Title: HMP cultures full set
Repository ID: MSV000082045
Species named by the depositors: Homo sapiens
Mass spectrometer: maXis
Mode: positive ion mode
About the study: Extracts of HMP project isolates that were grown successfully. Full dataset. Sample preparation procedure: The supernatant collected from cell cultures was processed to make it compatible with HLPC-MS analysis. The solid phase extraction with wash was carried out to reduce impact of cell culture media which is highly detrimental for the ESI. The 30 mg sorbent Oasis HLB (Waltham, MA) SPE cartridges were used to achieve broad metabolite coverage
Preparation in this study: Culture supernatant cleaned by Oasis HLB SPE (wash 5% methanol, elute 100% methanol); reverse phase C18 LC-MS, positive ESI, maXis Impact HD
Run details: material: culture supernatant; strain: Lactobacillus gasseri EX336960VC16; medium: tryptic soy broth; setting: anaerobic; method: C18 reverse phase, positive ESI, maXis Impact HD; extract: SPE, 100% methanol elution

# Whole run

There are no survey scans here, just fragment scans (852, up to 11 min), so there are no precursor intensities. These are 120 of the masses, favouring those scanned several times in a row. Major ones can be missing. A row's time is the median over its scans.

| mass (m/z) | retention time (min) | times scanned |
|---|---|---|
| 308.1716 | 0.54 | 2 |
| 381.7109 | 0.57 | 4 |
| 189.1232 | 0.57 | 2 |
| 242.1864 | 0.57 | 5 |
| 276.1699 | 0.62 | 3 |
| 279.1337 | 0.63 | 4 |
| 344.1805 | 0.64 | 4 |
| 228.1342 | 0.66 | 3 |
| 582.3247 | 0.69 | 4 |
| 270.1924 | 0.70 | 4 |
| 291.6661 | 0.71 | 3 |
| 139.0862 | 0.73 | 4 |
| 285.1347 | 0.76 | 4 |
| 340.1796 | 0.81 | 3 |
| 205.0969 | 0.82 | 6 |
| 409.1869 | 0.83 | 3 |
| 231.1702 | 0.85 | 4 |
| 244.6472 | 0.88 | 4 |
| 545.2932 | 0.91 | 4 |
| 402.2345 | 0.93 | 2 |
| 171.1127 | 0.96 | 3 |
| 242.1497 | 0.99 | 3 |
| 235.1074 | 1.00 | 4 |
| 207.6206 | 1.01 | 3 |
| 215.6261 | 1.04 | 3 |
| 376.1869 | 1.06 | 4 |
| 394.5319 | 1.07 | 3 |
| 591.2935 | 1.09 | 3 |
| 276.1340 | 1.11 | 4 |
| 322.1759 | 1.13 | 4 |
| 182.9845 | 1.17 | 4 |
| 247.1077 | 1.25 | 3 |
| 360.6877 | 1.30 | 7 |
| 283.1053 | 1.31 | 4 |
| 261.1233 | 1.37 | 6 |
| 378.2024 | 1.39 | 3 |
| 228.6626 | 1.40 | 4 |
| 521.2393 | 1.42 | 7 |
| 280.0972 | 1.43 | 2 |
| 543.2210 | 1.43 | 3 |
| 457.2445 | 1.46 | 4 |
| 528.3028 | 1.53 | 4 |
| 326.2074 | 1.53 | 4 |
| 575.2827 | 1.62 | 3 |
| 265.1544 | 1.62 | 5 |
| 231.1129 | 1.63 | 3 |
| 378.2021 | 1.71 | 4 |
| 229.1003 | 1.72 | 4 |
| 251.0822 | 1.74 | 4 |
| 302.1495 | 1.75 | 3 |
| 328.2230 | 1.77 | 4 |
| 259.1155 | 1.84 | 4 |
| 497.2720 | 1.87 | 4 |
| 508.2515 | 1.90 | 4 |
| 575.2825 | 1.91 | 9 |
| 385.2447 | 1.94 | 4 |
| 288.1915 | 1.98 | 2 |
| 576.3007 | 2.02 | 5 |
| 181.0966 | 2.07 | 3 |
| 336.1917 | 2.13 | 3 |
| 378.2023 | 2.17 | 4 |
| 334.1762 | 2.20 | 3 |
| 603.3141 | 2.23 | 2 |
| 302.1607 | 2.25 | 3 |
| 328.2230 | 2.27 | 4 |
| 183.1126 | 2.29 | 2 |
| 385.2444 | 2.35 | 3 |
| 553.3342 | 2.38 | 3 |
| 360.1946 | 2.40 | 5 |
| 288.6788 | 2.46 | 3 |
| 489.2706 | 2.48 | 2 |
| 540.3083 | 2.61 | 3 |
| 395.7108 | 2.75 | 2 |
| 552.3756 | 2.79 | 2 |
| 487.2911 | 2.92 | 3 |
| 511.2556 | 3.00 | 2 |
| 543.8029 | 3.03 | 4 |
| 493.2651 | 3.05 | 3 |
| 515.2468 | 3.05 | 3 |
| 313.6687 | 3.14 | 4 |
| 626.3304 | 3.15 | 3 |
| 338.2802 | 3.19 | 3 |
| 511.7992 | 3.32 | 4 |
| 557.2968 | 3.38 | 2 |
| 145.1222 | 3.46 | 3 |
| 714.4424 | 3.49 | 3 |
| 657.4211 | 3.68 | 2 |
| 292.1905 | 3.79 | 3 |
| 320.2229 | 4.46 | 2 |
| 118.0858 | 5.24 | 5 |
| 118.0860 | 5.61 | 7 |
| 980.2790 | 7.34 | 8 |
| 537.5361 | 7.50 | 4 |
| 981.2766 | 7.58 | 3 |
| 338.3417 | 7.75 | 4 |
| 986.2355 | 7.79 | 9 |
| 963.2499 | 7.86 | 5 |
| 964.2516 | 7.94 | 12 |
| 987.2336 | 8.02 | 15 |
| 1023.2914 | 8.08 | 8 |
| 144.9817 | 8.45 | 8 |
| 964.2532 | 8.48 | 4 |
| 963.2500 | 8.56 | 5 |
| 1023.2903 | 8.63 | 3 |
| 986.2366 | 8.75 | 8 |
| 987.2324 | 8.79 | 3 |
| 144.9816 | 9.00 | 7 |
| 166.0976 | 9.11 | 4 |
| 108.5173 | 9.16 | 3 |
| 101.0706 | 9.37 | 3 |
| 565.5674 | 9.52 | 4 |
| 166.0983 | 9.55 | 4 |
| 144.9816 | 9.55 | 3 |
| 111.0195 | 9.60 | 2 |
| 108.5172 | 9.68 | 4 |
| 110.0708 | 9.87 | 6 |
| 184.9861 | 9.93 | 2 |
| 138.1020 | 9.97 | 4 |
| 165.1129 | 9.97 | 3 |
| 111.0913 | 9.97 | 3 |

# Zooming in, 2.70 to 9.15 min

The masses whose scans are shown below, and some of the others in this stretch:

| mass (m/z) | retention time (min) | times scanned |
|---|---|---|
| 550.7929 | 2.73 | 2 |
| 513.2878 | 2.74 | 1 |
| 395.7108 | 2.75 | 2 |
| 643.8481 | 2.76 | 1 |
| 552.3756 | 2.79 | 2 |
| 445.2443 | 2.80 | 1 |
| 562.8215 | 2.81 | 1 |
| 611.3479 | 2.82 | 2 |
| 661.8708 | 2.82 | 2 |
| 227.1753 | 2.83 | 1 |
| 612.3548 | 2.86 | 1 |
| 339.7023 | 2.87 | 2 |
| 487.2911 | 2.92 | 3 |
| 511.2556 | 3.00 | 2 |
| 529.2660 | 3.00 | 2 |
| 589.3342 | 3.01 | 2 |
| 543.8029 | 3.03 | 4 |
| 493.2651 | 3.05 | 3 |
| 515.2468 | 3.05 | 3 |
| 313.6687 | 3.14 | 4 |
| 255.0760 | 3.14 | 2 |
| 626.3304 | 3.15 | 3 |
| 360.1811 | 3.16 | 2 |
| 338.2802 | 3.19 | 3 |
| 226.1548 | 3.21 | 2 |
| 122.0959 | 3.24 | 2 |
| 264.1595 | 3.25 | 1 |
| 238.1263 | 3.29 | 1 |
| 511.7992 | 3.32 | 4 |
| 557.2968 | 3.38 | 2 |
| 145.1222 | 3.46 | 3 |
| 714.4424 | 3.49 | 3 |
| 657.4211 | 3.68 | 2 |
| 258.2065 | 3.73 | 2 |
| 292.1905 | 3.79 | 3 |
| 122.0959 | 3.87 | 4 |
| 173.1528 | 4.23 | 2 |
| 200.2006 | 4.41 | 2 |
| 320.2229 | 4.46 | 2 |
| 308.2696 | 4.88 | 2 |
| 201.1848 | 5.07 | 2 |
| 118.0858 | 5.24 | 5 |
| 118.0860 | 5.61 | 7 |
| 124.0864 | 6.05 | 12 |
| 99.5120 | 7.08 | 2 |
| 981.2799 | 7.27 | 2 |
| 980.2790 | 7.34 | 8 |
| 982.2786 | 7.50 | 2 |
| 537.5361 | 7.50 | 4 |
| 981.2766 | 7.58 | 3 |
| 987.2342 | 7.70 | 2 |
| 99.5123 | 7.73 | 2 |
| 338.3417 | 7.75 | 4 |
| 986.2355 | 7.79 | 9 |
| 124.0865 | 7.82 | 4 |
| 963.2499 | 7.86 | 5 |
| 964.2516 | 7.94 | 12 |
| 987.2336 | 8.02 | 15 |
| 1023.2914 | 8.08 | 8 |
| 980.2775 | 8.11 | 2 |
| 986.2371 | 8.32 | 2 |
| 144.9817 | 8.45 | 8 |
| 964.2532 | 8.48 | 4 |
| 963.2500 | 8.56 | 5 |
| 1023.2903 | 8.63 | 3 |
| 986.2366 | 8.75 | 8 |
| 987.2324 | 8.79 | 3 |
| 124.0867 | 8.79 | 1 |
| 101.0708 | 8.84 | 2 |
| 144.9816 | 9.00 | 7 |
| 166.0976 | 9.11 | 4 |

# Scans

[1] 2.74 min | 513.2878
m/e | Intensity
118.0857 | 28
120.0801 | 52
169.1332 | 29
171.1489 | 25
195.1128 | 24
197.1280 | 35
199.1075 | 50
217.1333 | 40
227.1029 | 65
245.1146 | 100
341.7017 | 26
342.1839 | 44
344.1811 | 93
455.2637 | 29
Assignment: Small ions: 120.0801 C8H10N+, 118.0857 C5H12NO2+. Possible markers: 120.0801 (phenylalanine immonium).

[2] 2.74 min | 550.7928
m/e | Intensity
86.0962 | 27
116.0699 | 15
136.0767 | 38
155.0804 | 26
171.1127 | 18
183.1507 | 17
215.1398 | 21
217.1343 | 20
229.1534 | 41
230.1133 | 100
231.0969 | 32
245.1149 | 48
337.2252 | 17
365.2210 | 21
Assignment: Small ions: 116.0699 C5H10NO2+, 86.0962 C5H12N+. Possible markers: 86.0962 (leucine or isoleucine immonium).

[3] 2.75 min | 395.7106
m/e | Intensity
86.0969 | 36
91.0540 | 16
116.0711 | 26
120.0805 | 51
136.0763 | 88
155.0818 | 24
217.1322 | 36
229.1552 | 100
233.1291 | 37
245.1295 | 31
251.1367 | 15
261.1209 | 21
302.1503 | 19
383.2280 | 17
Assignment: Small ions: 136.0763 C8H10NO+, 120.0805 C8H10N+, 116.0711 C5H10NO2+, 91.0540 C7H7+, 86.0969 C5H12N+. Possible markers: 136.0763 (tyrosine immonium), 120.0805 (phenylalanine immonium), 91.0540 (benzyl or tropylium).

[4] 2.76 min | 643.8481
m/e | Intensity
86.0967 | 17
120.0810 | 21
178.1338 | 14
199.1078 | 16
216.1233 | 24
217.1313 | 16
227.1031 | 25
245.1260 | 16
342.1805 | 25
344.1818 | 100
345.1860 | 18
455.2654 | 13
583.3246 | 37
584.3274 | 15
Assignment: Small ions: 120.0810 C8H10N+, 86.0967 C5H12N+. Possible markers: 120.0810 (phenylalanine immonium), 86.0967 (leucine or isoleucine immonium).

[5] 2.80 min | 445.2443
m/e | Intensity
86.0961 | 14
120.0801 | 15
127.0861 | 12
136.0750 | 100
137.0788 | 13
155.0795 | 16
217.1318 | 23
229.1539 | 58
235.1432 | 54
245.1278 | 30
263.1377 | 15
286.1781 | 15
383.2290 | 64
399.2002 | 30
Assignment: Mass differences fit C2H6O to 399.2002. Small ions: 120.0801 C8H10N+, 86.0961 C5H12N+.

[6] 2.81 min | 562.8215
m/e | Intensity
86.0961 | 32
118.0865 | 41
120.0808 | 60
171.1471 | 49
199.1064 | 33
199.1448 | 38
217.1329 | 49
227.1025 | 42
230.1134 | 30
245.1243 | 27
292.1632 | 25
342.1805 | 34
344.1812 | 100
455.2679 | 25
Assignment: Small ions: 120.0808 C8H10N+, 118.0865 C5H12NO2+, 86.0961 C5H12N+. Possible markers: 120.0808 (phenylalanine immonium), 86.0961 (leucine or isoleucine immonium).

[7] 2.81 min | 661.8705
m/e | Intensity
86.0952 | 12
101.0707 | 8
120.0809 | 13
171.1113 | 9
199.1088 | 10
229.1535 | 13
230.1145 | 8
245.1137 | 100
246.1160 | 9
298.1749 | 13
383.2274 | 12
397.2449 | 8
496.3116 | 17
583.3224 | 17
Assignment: Small ions: 120.0809 C8H10N+, 101.0707 C4H9N2O+, 86.0952 C5H12N+.

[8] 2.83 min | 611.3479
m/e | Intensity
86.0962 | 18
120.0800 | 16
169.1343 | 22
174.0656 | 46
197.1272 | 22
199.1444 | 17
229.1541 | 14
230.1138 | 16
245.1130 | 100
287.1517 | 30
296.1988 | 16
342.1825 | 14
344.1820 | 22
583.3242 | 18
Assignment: Small ions: 120.0800 C8H10N+, 86.0962 C5H12N+. Possible markers: 120.0800 (phenylalanine immonium), 86.0962 (leucine or isoleucine immonium).

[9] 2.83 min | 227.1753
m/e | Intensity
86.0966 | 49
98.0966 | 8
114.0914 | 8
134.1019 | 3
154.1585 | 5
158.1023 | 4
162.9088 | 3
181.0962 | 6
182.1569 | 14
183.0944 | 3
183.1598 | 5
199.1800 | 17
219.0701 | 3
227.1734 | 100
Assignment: Ion C12H23N2O2+, likely [M+H]+ of C12H22N2O2; structure open. Estimated probability 0.91. Likely class: Carboxylic acids and derivatives. This scan alone may not settle the call.
Structure candidates for C12H22N2O2 [M+H]+, most likely first:
Cyclo(L-leucyl-leucyl), CC(C)CC1NC(=O)C(CC(C)C)NC1=O (0.30)
Cyclo-(Leu-Ile), CCC(C)C1N=C(O)C(CC(C)C)N=C1O (0.09)
cyclo(L-isoleucyl-isoleucyl), CCC(C)C1NC(=O)C(C(C)CC)NC1=O (0.05)
not listed (0.56)
Peak formulas, by exact mass:
227.1734 = C12H23N2O2+ precursor
199.1800 = C11H23N2O+ loss of CO
154.1585 = C10H20N+ loss of C2H3NO2
114.0914 = C6H12NO+ loss of C6H11NO
98.0966 = C6H12N+ loss of C6H11NO2
86.0966 = C5H12N+ loss of C7H11NO2

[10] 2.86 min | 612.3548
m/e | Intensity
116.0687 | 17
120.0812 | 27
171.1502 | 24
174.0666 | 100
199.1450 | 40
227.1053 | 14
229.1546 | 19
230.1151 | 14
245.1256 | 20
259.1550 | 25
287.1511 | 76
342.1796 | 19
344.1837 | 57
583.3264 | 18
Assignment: Small ions: 120.0812 C8H10N+. Possible markers: 120.0812 (phenylalanine immonium).

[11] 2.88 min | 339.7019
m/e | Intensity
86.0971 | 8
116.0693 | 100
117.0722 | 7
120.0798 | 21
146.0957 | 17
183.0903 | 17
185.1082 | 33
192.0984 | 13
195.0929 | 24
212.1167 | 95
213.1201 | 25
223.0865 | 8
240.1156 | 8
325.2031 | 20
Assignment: Small ions: 116.0693 C5H10NO2+, 86.0971 C5H12N+.

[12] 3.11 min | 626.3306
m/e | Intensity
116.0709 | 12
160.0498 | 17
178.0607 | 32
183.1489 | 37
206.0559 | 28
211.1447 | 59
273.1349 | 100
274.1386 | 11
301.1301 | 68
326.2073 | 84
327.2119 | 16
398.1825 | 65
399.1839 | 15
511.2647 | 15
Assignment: Ion C31H44N7O7+, likely [M+H]+ of C31H43N7O7; structure open. Estimated probability 0.96. Likely class: Carboxylic acids and derivatives.
Peak formulas, by exact mass:
398.1825 = C20H24N5O4+
211.1447 = C11H19N2O2+
206.0559 = C9H8N3O3+
183.1489 = C10H19N2O+
178.0607 = C8H8N3O2+
160.0498 = C8H6N3O+
116.0709 = C5H10NO2+

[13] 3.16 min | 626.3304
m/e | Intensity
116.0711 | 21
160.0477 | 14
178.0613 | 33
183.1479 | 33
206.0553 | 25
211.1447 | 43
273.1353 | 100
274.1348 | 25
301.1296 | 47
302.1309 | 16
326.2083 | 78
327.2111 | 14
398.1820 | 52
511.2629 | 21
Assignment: Ion C31H44N7O7+, likely [M+H]+ of C31H43N7O7; structure open. Estimated probability 0.94. Likely class: Carboxylic acids and derivatives.
Peak formulas, by exact mass:
511.2629 = C26H35N6O5+ loss of C5H9NO2
398.1820 = C20H24N5O4+
301.1296 = C15H17N4O3+
211.1447 = C11H19N2O2+
206.0553 = C9H8N3O3+
183.1479 = C10H19N2O+
178.0613 = C8H8N3O2+
116.0711 = C5H10NO2+

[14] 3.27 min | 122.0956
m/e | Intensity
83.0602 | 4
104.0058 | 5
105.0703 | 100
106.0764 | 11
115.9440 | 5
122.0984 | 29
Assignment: The ion is C8H12N+. Estimated probability 0.92.
Peak formulas, by exact mass:
105.0703 = C8H9+ loss of NH3

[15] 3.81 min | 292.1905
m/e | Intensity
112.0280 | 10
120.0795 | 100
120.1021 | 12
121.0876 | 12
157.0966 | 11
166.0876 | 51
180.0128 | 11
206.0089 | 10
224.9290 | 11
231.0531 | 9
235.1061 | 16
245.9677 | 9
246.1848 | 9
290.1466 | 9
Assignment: Ion C17H26NO3+, likely [M+H]+ of C17H25NO3; structure open. Estimated probability 0.99. Likely class: Carboxylic acids and derivatives.
Structure candidates for C17H25NO3 [M+H]+, most likely first:
Phe-C8:0, CCCCCCCC(=O)NC(Cc1ccccc1)C(=O)O (0.17)
not listed (0.83)
Peak formulas, by exact mass:
246.1848 = C16H24NO+ loss of CH2O2
121.0876 = C8H11N+•
120.1021 = C5H14NO2+ loss of C12H12O
120.0795 = C8H10N+ loss of C9H16O3

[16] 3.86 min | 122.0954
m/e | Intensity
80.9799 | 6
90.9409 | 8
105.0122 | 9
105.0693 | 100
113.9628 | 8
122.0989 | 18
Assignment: The ion is C8H12N+. Estimated probability 0.92.
Peak formulas, by exact mass:
105.0693 = C8H9+ loss of NH3

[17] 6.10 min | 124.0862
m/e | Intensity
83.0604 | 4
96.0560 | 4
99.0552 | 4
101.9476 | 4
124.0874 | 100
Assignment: The ion is C6H10N3+. Estimated probability 1.00.
Peak formulas, by exact mass:
124.0874 = C6H10N3+ precursor
96.0560 = C4H6N3+ loss of C2H4
83.0604 = C4H7N2+ loss of C2H3N

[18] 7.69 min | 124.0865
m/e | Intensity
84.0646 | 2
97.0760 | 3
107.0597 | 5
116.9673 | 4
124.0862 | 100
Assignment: Ion C6H10N3+, likely [M+H]+ of C6H9N3; structure open. Estimated probability 0.97.
Structure candidates for C6H9N3 [M+H]+, most likely first:
benzene-1,3,5-triamine, Nc1cc(N)cc(N)c1 (0.34)
benzene-1,2,4-triamine, Nc1ccc(N)c(N)c1 (0.05)
4-propan-2-ylidene-1H-pyrazol-5-imine, CC(C)=C1C=NNC1=N (0.04)
not listed (0.57)
Peak formulas, by exact mass:
124.0862 = C6H10N3+ precursor
107.0597 = C6H7N2+ loss of NH3
97.0760 = C5H9N2+ loss of HCN

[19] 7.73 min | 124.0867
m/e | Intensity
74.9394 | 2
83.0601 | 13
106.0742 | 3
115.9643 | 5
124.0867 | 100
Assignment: The ion is C6H10N3+. Estimated probability 0.98.
Peak formulas, by exact mass:
124.0867 = C6H10N3+ precursor
83.0601 = C4H7N2+ loss of C2H3N

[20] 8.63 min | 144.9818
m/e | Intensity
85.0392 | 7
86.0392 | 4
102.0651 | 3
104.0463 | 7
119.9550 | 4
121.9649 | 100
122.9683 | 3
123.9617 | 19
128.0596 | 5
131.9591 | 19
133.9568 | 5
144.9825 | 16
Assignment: Likely inorganic or metal-containing ion. Estimated probability 0.80.

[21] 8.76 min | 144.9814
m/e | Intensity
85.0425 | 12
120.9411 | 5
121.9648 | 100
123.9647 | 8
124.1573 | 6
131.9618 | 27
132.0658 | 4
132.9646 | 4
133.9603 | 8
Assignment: Likely inorganic or metal-containing ion. Estimated probability 0.80.

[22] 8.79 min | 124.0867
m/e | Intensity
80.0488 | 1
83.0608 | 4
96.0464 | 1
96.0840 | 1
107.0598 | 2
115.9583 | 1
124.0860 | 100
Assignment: The ion is C6H10N3+. Estimated probability 1.00. Likely class: Diazines.
Peak formulas, by exact mass:
124.0860 = C6H10N3+ precursor
107.0598 = C6H7N2+ loss of NH3
83.0608 = C4H7N2+ loss of C2H3N
80.0488 = C5H6N+ loss of CH4N2

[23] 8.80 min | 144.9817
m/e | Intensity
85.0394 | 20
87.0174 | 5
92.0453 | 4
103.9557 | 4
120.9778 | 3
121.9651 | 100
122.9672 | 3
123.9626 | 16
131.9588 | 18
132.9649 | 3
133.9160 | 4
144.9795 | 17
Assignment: Likely inorganic or metal-containing ion. Estimated probability 0.80.

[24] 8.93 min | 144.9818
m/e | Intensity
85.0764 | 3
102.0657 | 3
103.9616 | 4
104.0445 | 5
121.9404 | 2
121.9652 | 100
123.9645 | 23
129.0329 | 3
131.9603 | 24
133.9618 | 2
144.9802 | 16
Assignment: Likely inorganic or metal-containing ion. Estimated probability 0.80.

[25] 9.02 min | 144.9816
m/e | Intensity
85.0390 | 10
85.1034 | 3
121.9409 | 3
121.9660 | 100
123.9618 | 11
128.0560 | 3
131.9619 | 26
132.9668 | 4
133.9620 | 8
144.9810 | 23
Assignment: Likely inorganic or metal-containing ion. Estimated probability 0.80.

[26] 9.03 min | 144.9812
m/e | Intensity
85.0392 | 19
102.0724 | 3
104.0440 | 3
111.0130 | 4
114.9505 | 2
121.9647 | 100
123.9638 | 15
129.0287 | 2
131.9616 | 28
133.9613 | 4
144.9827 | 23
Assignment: Likely inorganic or metal-containing ion. Estimated probability 0.80.

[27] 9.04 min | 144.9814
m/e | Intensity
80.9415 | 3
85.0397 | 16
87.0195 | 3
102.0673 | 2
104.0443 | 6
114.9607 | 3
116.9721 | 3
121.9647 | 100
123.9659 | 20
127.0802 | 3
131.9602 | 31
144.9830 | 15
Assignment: Likely inorganic or metal-containing ion. Estimated probability 0.80.

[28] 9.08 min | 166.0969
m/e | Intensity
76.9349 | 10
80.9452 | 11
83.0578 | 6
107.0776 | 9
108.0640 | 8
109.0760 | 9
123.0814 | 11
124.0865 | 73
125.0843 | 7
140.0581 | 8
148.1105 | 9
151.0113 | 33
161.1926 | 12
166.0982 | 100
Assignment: The ion is C8H12N3O+. This scan alone may not settle the call.

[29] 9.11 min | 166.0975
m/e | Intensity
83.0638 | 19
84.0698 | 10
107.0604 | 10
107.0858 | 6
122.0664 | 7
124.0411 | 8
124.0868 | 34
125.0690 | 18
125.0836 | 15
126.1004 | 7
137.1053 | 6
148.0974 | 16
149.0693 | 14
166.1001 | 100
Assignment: Mass differences fit NH3 to 149.0693, C2H2O to 124.0868. Small ions: 107.0858 C8H11+.

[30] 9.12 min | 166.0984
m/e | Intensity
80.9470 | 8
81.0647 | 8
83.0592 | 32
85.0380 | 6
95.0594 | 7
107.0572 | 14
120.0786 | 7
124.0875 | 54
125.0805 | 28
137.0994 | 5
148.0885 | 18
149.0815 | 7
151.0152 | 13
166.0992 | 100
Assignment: Mass differences fit H2O to 148.0885, C2H2O to 124.0875.

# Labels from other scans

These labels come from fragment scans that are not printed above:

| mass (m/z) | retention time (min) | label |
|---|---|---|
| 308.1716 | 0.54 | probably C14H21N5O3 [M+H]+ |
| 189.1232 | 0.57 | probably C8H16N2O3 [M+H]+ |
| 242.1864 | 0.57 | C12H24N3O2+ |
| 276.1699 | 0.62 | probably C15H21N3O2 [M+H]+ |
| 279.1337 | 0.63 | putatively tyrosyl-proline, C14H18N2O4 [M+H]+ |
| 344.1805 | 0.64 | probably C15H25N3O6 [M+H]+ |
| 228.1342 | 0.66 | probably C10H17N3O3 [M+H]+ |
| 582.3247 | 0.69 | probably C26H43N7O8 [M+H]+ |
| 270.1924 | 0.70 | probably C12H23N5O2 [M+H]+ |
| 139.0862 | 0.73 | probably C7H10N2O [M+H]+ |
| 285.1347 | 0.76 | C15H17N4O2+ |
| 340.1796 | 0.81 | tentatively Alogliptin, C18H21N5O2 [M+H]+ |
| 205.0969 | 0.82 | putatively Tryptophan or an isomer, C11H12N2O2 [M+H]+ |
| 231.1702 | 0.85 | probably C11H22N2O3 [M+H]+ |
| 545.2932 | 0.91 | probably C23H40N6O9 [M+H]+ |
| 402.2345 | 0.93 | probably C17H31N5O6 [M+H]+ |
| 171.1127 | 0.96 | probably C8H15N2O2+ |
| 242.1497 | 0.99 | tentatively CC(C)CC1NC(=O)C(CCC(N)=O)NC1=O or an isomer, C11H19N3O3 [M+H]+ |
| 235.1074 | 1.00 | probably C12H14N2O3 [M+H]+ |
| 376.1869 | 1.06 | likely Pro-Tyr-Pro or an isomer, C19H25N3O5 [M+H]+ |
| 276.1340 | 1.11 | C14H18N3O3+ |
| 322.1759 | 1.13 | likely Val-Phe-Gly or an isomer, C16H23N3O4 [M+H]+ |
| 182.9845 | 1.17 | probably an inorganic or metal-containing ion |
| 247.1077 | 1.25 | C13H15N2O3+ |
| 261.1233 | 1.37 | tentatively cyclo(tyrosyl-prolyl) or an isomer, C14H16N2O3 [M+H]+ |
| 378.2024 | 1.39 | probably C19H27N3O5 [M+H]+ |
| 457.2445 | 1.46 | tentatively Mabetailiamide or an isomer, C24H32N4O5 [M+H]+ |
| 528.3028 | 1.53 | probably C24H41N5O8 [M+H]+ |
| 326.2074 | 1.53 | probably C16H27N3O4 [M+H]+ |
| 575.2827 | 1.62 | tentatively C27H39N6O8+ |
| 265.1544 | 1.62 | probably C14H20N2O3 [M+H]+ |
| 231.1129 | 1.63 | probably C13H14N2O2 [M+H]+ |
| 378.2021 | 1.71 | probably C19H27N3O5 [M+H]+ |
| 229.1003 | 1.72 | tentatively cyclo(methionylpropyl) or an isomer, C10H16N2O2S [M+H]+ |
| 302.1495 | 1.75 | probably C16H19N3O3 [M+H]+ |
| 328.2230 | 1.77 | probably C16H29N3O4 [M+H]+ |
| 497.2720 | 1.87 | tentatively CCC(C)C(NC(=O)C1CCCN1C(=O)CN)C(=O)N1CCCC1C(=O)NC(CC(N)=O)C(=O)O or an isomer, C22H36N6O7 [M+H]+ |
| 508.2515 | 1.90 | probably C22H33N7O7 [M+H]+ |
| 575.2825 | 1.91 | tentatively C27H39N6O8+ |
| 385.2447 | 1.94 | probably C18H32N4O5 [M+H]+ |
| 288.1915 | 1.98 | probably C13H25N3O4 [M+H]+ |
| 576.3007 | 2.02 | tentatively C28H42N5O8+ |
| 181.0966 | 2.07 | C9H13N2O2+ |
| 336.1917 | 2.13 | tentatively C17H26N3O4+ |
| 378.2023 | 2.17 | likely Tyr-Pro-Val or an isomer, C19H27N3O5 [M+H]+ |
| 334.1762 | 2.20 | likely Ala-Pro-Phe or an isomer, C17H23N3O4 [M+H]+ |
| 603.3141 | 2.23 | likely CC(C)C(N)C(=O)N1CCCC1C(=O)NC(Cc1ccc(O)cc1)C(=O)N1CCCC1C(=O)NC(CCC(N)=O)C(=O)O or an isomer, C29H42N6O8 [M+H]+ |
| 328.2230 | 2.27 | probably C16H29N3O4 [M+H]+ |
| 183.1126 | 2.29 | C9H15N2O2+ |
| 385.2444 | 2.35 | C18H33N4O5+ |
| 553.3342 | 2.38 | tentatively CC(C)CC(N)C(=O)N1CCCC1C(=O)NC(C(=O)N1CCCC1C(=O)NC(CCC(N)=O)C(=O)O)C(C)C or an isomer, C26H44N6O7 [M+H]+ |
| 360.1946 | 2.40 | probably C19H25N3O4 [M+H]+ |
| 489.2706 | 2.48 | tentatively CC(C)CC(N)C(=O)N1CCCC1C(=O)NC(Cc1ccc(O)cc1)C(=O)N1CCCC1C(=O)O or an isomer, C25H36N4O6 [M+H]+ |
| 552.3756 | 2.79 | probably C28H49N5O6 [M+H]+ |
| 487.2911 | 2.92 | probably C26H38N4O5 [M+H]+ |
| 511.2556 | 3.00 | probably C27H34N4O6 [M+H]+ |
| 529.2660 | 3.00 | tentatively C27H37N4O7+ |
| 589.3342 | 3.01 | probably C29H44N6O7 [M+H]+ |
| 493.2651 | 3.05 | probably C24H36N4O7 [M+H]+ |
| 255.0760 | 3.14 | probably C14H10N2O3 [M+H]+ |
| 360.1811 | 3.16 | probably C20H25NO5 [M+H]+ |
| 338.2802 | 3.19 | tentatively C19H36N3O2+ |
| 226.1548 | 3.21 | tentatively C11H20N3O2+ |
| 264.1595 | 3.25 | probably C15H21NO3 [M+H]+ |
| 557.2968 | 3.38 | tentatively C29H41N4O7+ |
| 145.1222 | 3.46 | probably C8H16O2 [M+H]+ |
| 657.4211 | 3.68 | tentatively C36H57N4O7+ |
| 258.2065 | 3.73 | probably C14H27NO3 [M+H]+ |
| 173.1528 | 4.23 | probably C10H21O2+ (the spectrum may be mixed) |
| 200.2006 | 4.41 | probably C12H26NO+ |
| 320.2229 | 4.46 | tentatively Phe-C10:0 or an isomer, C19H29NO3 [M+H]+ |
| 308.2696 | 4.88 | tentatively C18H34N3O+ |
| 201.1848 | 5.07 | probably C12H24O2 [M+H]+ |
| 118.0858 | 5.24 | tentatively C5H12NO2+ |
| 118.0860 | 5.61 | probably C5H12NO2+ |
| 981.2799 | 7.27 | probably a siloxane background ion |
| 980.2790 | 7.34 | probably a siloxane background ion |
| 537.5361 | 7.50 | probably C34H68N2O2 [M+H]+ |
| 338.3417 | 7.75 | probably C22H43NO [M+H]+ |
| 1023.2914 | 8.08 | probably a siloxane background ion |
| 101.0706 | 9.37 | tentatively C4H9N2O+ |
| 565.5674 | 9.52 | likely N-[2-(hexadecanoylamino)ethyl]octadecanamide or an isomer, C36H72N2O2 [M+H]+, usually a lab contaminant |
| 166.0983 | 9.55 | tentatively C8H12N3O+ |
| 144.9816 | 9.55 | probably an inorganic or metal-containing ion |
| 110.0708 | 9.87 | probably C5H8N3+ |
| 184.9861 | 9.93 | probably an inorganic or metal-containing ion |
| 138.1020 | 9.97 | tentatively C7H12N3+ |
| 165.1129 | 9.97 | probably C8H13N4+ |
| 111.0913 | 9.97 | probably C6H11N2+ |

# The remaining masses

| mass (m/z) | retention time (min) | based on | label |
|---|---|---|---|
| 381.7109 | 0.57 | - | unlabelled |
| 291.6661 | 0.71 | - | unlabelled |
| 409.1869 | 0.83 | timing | probably [2M+H]+ of the molecule that gives 205.0969 (putatively Tryptophan or an isomer) |
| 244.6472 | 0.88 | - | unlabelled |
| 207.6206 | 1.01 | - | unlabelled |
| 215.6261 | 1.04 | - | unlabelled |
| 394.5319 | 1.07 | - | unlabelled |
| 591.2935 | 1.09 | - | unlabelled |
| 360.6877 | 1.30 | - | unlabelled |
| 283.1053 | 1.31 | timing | probably [M+Na]+ of the molecule that gives 261.1233 (tentatively cyclo(tyrosyl-prolyl) or an isomer) |
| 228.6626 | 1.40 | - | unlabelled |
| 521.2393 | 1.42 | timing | probably [2M+H]+ of the molecule that gives 261.1233 (tentatively cyclo(tyrosyl-prolyl) or an isomer) |
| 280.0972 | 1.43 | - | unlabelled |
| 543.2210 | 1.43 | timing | probably [2M+Na]+ of the molecule that gives 261.1233 (tentatively cyclo(tyrosyl-prolyl) or an isomer) |
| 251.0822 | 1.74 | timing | probably [M+Na]+ of the molecule that gives 229.1003 (tentatively cyclo(methionylpropyl) or an isomer) |
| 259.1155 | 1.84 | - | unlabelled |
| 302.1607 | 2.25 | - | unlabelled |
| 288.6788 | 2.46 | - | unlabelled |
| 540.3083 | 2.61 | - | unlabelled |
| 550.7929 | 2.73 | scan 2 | unlabelled |
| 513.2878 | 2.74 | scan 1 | unlabelled |
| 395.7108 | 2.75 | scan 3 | unlabelled |
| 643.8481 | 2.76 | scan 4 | unlabelled |
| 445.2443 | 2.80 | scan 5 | unlabelled |
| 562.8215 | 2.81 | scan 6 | unlabelled |
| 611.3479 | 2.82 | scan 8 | unlabelled |
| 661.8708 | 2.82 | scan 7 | unlabelled |
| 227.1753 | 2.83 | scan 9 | probably C12H22N2O2 [M+H]+ |
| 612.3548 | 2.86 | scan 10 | unlabelled |
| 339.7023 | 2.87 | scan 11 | unlabelled |
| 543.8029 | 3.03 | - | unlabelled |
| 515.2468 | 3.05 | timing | probably [M+Na]+ of the molecule that gives 493.2651 (C24H36N4O7) |
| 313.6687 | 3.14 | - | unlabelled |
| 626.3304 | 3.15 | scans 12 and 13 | probably C31H43N7O7 [M+H]+ |
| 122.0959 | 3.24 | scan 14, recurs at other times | C8H12N+ (perhaps background, or a peak's tail) |
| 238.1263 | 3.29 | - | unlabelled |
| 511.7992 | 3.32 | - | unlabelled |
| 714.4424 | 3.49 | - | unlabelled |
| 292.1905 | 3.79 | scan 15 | probably C17H25NO3 [M+H]+ |
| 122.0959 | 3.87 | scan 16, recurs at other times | C8H12N+ (perhaps background, or a peak's tail) |
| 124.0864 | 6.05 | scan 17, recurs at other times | C6H10N3+ (perhaps background, or a peak's tail) |
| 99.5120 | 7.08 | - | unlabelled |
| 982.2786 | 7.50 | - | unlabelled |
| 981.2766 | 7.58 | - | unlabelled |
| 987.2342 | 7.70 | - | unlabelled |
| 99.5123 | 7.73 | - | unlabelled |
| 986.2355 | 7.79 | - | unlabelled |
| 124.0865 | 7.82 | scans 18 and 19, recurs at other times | probably C6H9N3 [M+H]+ (perhaps background, or a peak's tail) |
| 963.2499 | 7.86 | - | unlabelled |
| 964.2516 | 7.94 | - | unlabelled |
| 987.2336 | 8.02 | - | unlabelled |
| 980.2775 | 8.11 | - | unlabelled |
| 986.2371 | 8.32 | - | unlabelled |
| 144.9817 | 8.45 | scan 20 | probably an inorganic or metal-containing ion |
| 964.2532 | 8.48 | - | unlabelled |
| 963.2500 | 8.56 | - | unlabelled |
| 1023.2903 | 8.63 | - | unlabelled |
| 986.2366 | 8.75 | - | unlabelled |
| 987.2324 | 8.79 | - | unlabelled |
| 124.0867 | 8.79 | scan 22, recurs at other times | C6H10N3+ (perhaps background, or a peak's tail) |
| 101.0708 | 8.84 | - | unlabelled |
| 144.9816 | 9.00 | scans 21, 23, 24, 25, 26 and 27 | probably an inorganic or metal-containing ion |
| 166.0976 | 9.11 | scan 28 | probably C8H12N3O+ |
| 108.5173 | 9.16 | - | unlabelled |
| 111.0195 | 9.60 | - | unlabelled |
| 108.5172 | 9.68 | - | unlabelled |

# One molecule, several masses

- At 0.82 min, 2 masses probably come from one molecule, putatively Tryptophan or an isomer (C11H12N2O2): 205.0969 [M+H]+ and 409.1869 [2M+H]+.
- At 1.37 min, 4 masses probably come from one molecule, tentatively cyclo(tyrosyl-prolyl) or an isomer (C14H16N2O3): 261.1233 [M+H]+, 283.1053 [M+Na]+, 521.2393 [2M+H]+ and 543.2210 [2M+Na]+.
- At 1.72 min, 2 masses probably come from one molecule, tentatively cyclo(methionylpropyl) or an isomer (C10H16N2O2S): 229.1003 [M+H]+ and 251.0822 [M+Na]+.
- At 3.05 min, 2 masses probably come from one molecule, C24H36N4O7: 493.2651 [M+H]+ and 515.2468 [M+Na]+.